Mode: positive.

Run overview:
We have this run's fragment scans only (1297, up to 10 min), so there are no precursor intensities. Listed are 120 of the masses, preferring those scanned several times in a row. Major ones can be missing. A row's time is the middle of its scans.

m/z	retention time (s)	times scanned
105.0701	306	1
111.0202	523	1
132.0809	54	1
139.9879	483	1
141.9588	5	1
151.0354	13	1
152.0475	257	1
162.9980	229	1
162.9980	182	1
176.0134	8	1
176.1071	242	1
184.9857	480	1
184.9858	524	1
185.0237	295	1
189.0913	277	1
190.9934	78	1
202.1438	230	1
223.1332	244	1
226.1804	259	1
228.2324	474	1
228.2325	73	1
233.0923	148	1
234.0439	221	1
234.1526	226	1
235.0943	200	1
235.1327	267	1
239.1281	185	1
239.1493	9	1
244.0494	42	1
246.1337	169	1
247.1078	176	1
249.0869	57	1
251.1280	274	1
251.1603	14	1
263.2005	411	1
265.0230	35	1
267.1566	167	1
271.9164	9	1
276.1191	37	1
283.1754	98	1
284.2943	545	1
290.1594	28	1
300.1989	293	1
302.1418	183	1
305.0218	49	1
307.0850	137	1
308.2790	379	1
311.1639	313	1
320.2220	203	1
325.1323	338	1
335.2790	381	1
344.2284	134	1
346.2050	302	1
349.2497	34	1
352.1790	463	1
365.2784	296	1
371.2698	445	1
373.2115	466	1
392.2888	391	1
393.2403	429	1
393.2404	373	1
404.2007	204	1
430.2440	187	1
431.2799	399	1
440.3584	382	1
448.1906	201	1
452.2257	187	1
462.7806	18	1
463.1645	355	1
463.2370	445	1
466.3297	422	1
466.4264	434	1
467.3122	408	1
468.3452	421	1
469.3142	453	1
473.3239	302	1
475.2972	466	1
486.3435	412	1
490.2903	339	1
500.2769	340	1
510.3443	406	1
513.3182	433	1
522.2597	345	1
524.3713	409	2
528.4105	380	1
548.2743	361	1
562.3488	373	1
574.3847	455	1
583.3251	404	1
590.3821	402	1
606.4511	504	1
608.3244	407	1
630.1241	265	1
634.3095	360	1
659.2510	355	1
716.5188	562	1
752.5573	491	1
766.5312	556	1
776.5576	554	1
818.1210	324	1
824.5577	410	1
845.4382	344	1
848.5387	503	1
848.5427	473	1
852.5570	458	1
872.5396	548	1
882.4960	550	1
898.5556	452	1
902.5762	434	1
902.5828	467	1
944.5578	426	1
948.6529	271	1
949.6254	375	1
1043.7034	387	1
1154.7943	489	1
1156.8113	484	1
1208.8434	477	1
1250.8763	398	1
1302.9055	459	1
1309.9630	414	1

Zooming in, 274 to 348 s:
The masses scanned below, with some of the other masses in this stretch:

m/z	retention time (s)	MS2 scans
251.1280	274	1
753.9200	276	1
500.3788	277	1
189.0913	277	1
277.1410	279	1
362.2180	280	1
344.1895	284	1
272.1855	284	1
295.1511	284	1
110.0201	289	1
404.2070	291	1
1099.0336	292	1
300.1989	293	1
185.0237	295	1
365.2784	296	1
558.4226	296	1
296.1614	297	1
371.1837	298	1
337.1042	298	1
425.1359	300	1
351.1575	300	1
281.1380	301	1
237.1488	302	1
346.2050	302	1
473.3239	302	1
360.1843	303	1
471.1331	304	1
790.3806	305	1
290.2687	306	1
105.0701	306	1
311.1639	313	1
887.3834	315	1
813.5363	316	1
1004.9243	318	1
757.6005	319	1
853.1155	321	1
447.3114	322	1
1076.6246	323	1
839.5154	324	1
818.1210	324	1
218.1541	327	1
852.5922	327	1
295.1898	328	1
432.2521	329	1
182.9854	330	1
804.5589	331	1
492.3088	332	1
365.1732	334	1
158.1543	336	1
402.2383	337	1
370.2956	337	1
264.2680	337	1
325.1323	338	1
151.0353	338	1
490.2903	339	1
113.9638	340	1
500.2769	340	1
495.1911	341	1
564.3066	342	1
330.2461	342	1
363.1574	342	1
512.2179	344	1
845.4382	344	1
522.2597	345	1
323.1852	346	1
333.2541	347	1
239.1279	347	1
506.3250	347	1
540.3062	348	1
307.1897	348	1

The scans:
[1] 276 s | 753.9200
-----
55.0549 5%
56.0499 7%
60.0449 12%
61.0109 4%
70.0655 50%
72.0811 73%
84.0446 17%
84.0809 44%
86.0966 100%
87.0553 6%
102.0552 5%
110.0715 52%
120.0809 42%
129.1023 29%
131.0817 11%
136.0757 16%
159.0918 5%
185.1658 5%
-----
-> By mass alone: 110.0715 C5H8N3+, 86.0966 C5H12N+, 84.0809 C5H10N+, 72.0811 C4H10N+, 70.0655 C4H8N+. Possible markers: 110.0715 (histidine immonium), 86.0966 (leucine or isoleucine immonium), 84.0809 (lysine or pipecolate immonium). Formula: undetermined. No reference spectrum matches.

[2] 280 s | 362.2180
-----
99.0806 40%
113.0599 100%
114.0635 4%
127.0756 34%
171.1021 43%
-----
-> C17H32NO7+; most likely C17H28O7 as [M+NH4]+. No structure assigned. Estimated probability 1.00.

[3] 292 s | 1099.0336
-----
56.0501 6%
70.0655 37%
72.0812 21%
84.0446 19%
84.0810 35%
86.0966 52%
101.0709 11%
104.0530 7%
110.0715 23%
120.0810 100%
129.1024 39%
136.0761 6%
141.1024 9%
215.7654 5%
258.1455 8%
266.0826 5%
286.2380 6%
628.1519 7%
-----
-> By mass alone: 129.1024 C6H13N2O+, 120.0810 C8H10N+, 86.0966 C5H12N+, 84.0810 C5H10N+, 70.0655 C4H8N+. Possible markers: 120.0810 (phenylalanine immonium), 86.0966 (leucine or isoleucine immonium), 84.0810 (lysine or pipecolate immonium). Formula: undetermined. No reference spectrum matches.

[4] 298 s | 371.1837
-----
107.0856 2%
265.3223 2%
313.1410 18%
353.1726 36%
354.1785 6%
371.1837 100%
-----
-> Assigned product ions: 353.1726 C20H26NaO4+, 313.1410 C17H22NaO4+. Composition C20H28NaO5+; not identified further. Estimated probability 0.97.

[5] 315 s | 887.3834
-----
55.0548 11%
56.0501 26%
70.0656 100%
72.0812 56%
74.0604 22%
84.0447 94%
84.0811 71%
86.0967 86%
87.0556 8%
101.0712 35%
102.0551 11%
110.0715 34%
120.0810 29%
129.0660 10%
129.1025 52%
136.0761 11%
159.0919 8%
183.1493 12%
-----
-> By mass alone: 86.0967 C5H12N+, 84.0811 C5H10N+, 84.0447 C4H6NO+, 72.0812 C4H10N+, 70.0656 C4H8N+. Possible markers: 86.0967 (leucine or isoleucine immonium), 84.0811 (lysine or pipecolate immonium), 84.0447 (glutamate or glutamine fragment). Formula: undetermined. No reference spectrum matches.

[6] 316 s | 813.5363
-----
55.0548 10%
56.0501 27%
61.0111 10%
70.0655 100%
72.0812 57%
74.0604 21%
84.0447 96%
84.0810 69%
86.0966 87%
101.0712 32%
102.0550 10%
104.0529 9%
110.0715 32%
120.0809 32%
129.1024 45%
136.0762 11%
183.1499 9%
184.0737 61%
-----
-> By mass alone: 86.0966 C5H12N+, 84.0810 C5H10N+, 84.0447 C4H6NO+, 72.0812 C4H10N+, 70.0655 C4H8N+. Possible markers: 84.0810 (lysine or pipecolate immonium), 84.0447 (glutamate or glutamine fragment), 70.0655 (proline immonium). Formula: undetermined. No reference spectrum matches.

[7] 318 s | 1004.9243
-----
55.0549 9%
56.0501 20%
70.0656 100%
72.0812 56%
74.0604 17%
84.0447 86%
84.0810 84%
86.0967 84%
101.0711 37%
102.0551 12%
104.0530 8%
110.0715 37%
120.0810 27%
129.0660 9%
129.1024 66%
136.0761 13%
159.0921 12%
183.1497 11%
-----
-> By mass alone: 129.1024 C6H13N2O+, 86.0967 C5H12N+, 84.0810 C5H10N+, 84.0447 C4H6NO+, 70.0656 C4H8N+. Possible markers: 86.0967 (leucine or isoleucine immonium), 84.0810 (lysine or pipecolate immonium), 84.0447 (glutamate or glutamine fragment). Formula: undetermined. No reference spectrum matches.

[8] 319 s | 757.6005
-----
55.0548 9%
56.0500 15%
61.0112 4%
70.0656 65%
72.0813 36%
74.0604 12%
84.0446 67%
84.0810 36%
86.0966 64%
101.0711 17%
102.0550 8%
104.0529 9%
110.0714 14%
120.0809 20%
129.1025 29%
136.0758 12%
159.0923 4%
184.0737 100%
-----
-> By mass alone: 86.0966 C5H12N+, 84.0810 C5H10N+, 84.0446 C4H6NO+, 72.0813 C4H10N+, 70.0656 C4H8N+. Possible markers: 84.0810 (lysine or pipecolate immonium), 84.0446 (glutamate or glutamine fragment), 70.0656 (proline immonium). Formula: undetermined. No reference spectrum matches.

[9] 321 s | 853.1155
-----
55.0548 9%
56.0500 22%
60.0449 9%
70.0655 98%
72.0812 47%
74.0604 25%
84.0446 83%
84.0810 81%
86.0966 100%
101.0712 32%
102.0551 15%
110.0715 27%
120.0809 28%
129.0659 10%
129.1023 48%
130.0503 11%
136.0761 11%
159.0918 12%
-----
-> By mass alone: 129.1023 C6H13N2O+, 86.0966 C5H12N+, 84.0810 C5H10N+, 84.0446 C4H6NO+, 70.0655 C4H8N+. Possible markers: 86.0966 (leucine or isoleucine immonium), 84.0810 (lysine or pipecolate immonium), 84.0446 (glutamate or glutamine fragment). Formula: undetermined. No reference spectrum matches.

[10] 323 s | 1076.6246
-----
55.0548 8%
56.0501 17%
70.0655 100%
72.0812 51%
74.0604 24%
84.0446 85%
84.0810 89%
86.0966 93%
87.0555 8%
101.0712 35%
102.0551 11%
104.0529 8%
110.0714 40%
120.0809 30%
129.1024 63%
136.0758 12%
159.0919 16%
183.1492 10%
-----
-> By mass alone: 129.1024 C6H13N2O+, 86.0966 C5H12N+, 84.0810 C5H10N+, 84.0446 C4H6NO+, 70.0655 C4H8N+. Possible markers: 86.0966 (leucine or isoleucine immonium), 84.0810 (lysine or pipecolate immonium), 84.0446 (glutamate or glutamine fragment). Formula: undetermined. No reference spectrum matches.

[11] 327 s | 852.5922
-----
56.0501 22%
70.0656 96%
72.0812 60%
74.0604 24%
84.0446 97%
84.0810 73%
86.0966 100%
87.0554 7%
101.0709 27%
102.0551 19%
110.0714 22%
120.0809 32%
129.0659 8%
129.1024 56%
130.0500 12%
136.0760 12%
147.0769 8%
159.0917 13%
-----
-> By mass alone: 86.0966 C5H12N+, 84.0810 C5H10N+, 84.0446 C4H6NO+, 72.0812 C4H10N+, 70.0656 C4H8N+. Possible markers: 86.0966 (leucine or isoleucine immonium), 84.0810 (lysine or pipecolate immonium), 84.0446 (glutamate or glutamine fragment). Formula: undetermined. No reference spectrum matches.

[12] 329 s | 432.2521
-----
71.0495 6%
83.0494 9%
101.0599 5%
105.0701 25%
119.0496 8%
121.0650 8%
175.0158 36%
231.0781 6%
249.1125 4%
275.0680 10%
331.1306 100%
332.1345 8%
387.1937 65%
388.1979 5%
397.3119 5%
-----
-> Precursor loses C2H7N to 387.1937. By mass alone: 121.0650 C8H9O+, 105.0701 C8H9+, 101.0599 C5H9O2+, 83.0494 C5H7O+, 71.0495 C4H7O+. Formula candidates: C21H39NO6P+, score 0.12. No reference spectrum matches.

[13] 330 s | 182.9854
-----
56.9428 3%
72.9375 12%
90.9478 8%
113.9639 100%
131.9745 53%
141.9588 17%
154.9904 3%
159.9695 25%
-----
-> Likely inorganic or metal-containing ion. Estimated probability 0.80.

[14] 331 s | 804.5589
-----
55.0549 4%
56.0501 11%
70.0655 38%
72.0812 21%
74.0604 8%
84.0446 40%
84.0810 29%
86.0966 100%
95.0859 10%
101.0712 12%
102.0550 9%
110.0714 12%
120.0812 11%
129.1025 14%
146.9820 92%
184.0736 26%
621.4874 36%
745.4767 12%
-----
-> By mass alone: 86.0966 C5H12N+, 84.0810 C5H10N+, 84.0446 C4H6NO+, 72.0812 C4H10N+, 70.0655 C4H8N+. Possible markers: 84.0810 (lysine or pipecolate immonium), 84.0446 (glutamate or glutamine fragment), 70.0655 (proline immonium). Formula: undetermined. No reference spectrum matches.

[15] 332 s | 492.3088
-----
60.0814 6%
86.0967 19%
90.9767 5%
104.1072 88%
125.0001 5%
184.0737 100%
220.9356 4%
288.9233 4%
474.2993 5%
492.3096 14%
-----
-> Tentatively the lipid LPC 16:2 (C24H46NO7P, [M+H]+). Estimated probability 0.66.

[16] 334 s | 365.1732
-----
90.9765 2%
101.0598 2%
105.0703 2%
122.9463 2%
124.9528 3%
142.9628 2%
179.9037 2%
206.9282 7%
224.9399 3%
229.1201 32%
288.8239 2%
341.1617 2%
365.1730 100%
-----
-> Ion formula probably C21H26NaO4+. This scan alone may not settle the call. Estimated probability 0.82.

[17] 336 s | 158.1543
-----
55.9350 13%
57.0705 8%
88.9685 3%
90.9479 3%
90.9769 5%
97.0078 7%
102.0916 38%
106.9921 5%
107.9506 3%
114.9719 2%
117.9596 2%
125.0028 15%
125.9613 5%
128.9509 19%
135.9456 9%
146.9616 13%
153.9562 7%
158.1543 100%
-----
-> Precursor loses C4H8 to 102.0916. Peaks explained: 102.0916 C5H12NO+, 57.0705 C4H9+. C9H20NO+; most likely C9H19NO as [M+H]+. No structure assigned.

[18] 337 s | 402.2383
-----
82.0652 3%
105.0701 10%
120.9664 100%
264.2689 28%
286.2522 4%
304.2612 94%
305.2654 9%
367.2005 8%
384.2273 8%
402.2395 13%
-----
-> Precursor loses H3PO4 to 304.2612. Composition C18H38NNaO5P+; not identified further. Some main peaks are unassigned, so the spectrum may be mixed.

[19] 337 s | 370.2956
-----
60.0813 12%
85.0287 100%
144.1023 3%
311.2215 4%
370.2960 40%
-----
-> C21H40NO4+; most likely C21H40NO4 as [M]+. No structure assigned. Estimated probability 0.89.

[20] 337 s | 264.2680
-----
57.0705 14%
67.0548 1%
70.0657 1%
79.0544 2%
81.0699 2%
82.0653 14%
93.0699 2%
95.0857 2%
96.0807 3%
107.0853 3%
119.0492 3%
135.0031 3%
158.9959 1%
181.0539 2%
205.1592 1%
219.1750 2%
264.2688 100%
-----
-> Ion formula probably C18H34N+. Estimated probability 0.76.

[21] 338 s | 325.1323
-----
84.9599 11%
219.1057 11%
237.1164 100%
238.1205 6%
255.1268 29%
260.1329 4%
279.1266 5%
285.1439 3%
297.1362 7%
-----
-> Probably not a sample metabolite as such: calcium adduct ion, CaC15H25O5+. Estimated probability 0.61.

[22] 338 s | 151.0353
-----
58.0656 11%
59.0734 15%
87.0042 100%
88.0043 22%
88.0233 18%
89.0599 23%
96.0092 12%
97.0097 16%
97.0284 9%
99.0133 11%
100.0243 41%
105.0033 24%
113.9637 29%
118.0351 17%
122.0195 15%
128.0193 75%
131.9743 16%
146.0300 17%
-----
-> Probably not a sample metabolite as such: magnesium adduct ion, MgC5H7N2O2+. Estimated probability 0.64.

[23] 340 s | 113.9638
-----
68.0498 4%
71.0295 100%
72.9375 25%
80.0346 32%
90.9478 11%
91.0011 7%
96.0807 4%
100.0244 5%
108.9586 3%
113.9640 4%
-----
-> Probably not a sample metabolite as such: iron adduct ion, FeC2H4NO+. This scan alone may not settle the call. Estimated probability 0.95.

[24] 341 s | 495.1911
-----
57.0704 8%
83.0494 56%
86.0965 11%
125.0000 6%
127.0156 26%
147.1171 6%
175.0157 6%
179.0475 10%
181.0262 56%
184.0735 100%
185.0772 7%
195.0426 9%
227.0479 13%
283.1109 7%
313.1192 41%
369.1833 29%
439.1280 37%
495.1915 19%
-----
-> Likely metal adduct ion. This scan alone may not settle the call. Estimated probability 0.70.

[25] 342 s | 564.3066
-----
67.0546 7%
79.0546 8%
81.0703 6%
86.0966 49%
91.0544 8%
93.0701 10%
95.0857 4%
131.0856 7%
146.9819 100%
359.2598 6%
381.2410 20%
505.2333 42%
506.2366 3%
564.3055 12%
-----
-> Precursor loses C3H9N to 505.2333. Probably LPC 20:5, C28H48NO7P, as [M+Na]+. Estimated probability 0.81.

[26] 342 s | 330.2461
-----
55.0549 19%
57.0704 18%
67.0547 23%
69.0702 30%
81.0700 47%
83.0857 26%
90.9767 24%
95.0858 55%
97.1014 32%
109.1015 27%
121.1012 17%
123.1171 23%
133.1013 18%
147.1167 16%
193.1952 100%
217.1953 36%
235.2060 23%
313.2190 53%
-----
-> Precursor loses NH3 to 313.2190. By mass alone: 109.1015 C8H13+, 97.1014 C7H13+, 95.0858 C7H11+, 81.0700 C6H9+, 69.0702 C5H9+. Formula candidates: C18H36NO2S+, score 0.53. Top candidate: [M+H]+ of C18H35NO2S. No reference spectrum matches.

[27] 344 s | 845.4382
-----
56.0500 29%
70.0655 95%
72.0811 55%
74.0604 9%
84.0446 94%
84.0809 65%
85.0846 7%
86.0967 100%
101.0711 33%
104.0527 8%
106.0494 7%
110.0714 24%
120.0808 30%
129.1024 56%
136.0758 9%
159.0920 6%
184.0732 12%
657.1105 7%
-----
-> By mass alone: 129.1024 C6H13N2O+, 86.0967 C5H12N+, 84.0809 C5H10N+, 84.0446 C4H6NO+, 70.0655 C4H8N+. Possible markers: 84.0809 (lysine or pipecolate immonium), 84.0446 (glutamate or glutamine fragment), 70.0655 (proline immonium). Formula: undetermined. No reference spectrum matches.

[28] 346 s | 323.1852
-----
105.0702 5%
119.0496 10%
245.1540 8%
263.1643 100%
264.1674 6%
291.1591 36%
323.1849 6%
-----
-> C18H27O5+; most likely C18H26O5 as [M+H]+. No structure assigned. Estimated probability 0.95.

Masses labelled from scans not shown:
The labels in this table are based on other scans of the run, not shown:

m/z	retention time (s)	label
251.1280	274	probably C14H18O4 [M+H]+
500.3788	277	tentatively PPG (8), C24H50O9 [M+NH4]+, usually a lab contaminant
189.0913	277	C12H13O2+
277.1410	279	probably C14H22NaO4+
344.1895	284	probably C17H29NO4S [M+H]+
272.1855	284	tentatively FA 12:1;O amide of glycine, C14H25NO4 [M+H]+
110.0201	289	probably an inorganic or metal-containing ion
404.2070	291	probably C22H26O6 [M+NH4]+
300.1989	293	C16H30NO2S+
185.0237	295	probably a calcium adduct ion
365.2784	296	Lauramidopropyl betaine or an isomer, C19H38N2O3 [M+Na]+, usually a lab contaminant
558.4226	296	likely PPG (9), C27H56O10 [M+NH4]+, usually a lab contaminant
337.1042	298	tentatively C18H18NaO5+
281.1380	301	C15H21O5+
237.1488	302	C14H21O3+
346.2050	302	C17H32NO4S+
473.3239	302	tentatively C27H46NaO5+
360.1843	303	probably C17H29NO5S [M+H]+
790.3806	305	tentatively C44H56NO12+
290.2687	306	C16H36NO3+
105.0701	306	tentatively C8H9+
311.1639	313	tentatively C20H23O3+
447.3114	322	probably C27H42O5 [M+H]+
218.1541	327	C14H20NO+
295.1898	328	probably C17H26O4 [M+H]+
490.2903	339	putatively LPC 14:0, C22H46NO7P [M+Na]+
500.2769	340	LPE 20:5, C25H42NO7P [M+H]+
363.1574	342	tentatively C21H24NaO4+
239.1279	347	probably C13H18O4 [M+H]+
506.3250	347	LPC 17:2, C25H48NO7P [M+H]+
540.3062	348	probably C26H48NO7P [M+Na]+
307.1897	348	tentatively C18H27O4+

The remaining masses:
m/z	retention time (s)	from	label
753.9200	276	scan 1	no label
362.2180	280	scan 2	probably C17H28O7 [M+NH4]+
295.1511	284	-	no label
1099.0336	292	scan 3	no label
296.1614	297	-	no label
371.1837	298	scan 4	C20H28NaO5+
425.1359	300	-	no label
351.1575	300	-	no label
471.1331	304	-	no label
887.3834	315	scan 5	no label
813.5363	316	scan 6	no label
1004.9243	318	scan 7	no label
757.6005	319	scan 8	no label
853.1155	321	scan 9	no label
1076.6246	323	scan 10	no label
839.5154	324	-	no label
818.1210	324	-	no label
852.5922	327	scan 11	no label
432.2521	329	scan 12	no label
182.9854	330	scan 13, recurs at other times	probably an inorganic or metal-containing ion (perhaps background, or a peak's tail)
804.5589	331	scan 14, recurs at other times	no label (perhaps background, or a peak's tail)
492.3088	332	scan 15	tentatively LPC 16:2, C24H46NO7P [M+H]+
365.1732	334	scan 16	tentatively C21H26NaO4+
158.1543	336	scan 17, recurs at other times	probably C9H19NO [M+H]+ (perhaps background, or a peak's tail)
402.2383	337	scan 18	probably C18H38NNaO5P+ (the spectrum may be mixed)
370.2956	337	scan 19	probably C21H40NO4 [M]+
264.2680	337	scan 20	tentatively C18H34N+
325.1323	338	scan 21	probably a calcium adduct ion
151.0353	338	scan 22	probably a magnesium adduct ion
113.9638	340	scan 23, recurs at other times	probably an iron adduct ion (perhaps background, or a peak's tail)
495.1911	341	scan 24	probably a metal adduct ion
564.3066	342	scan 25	likely LPC 20:5, C28H48NO7P [M+Na]+
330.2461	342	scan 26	no label
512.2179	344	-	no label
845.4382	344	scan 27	no label
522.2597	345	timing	probably [M+Na]+ of the molecule that gives 500.2769 (LPE 20:5)
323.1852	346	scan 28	probably C18H26O5 [M+H]+
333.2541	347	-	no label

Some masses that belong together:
- At 340 s, 2 masses probably come from one molecule, LPE 20:5 (C25H42NO7P): 500.2769 [M+H]+ and 522.2597 [M+Na]+.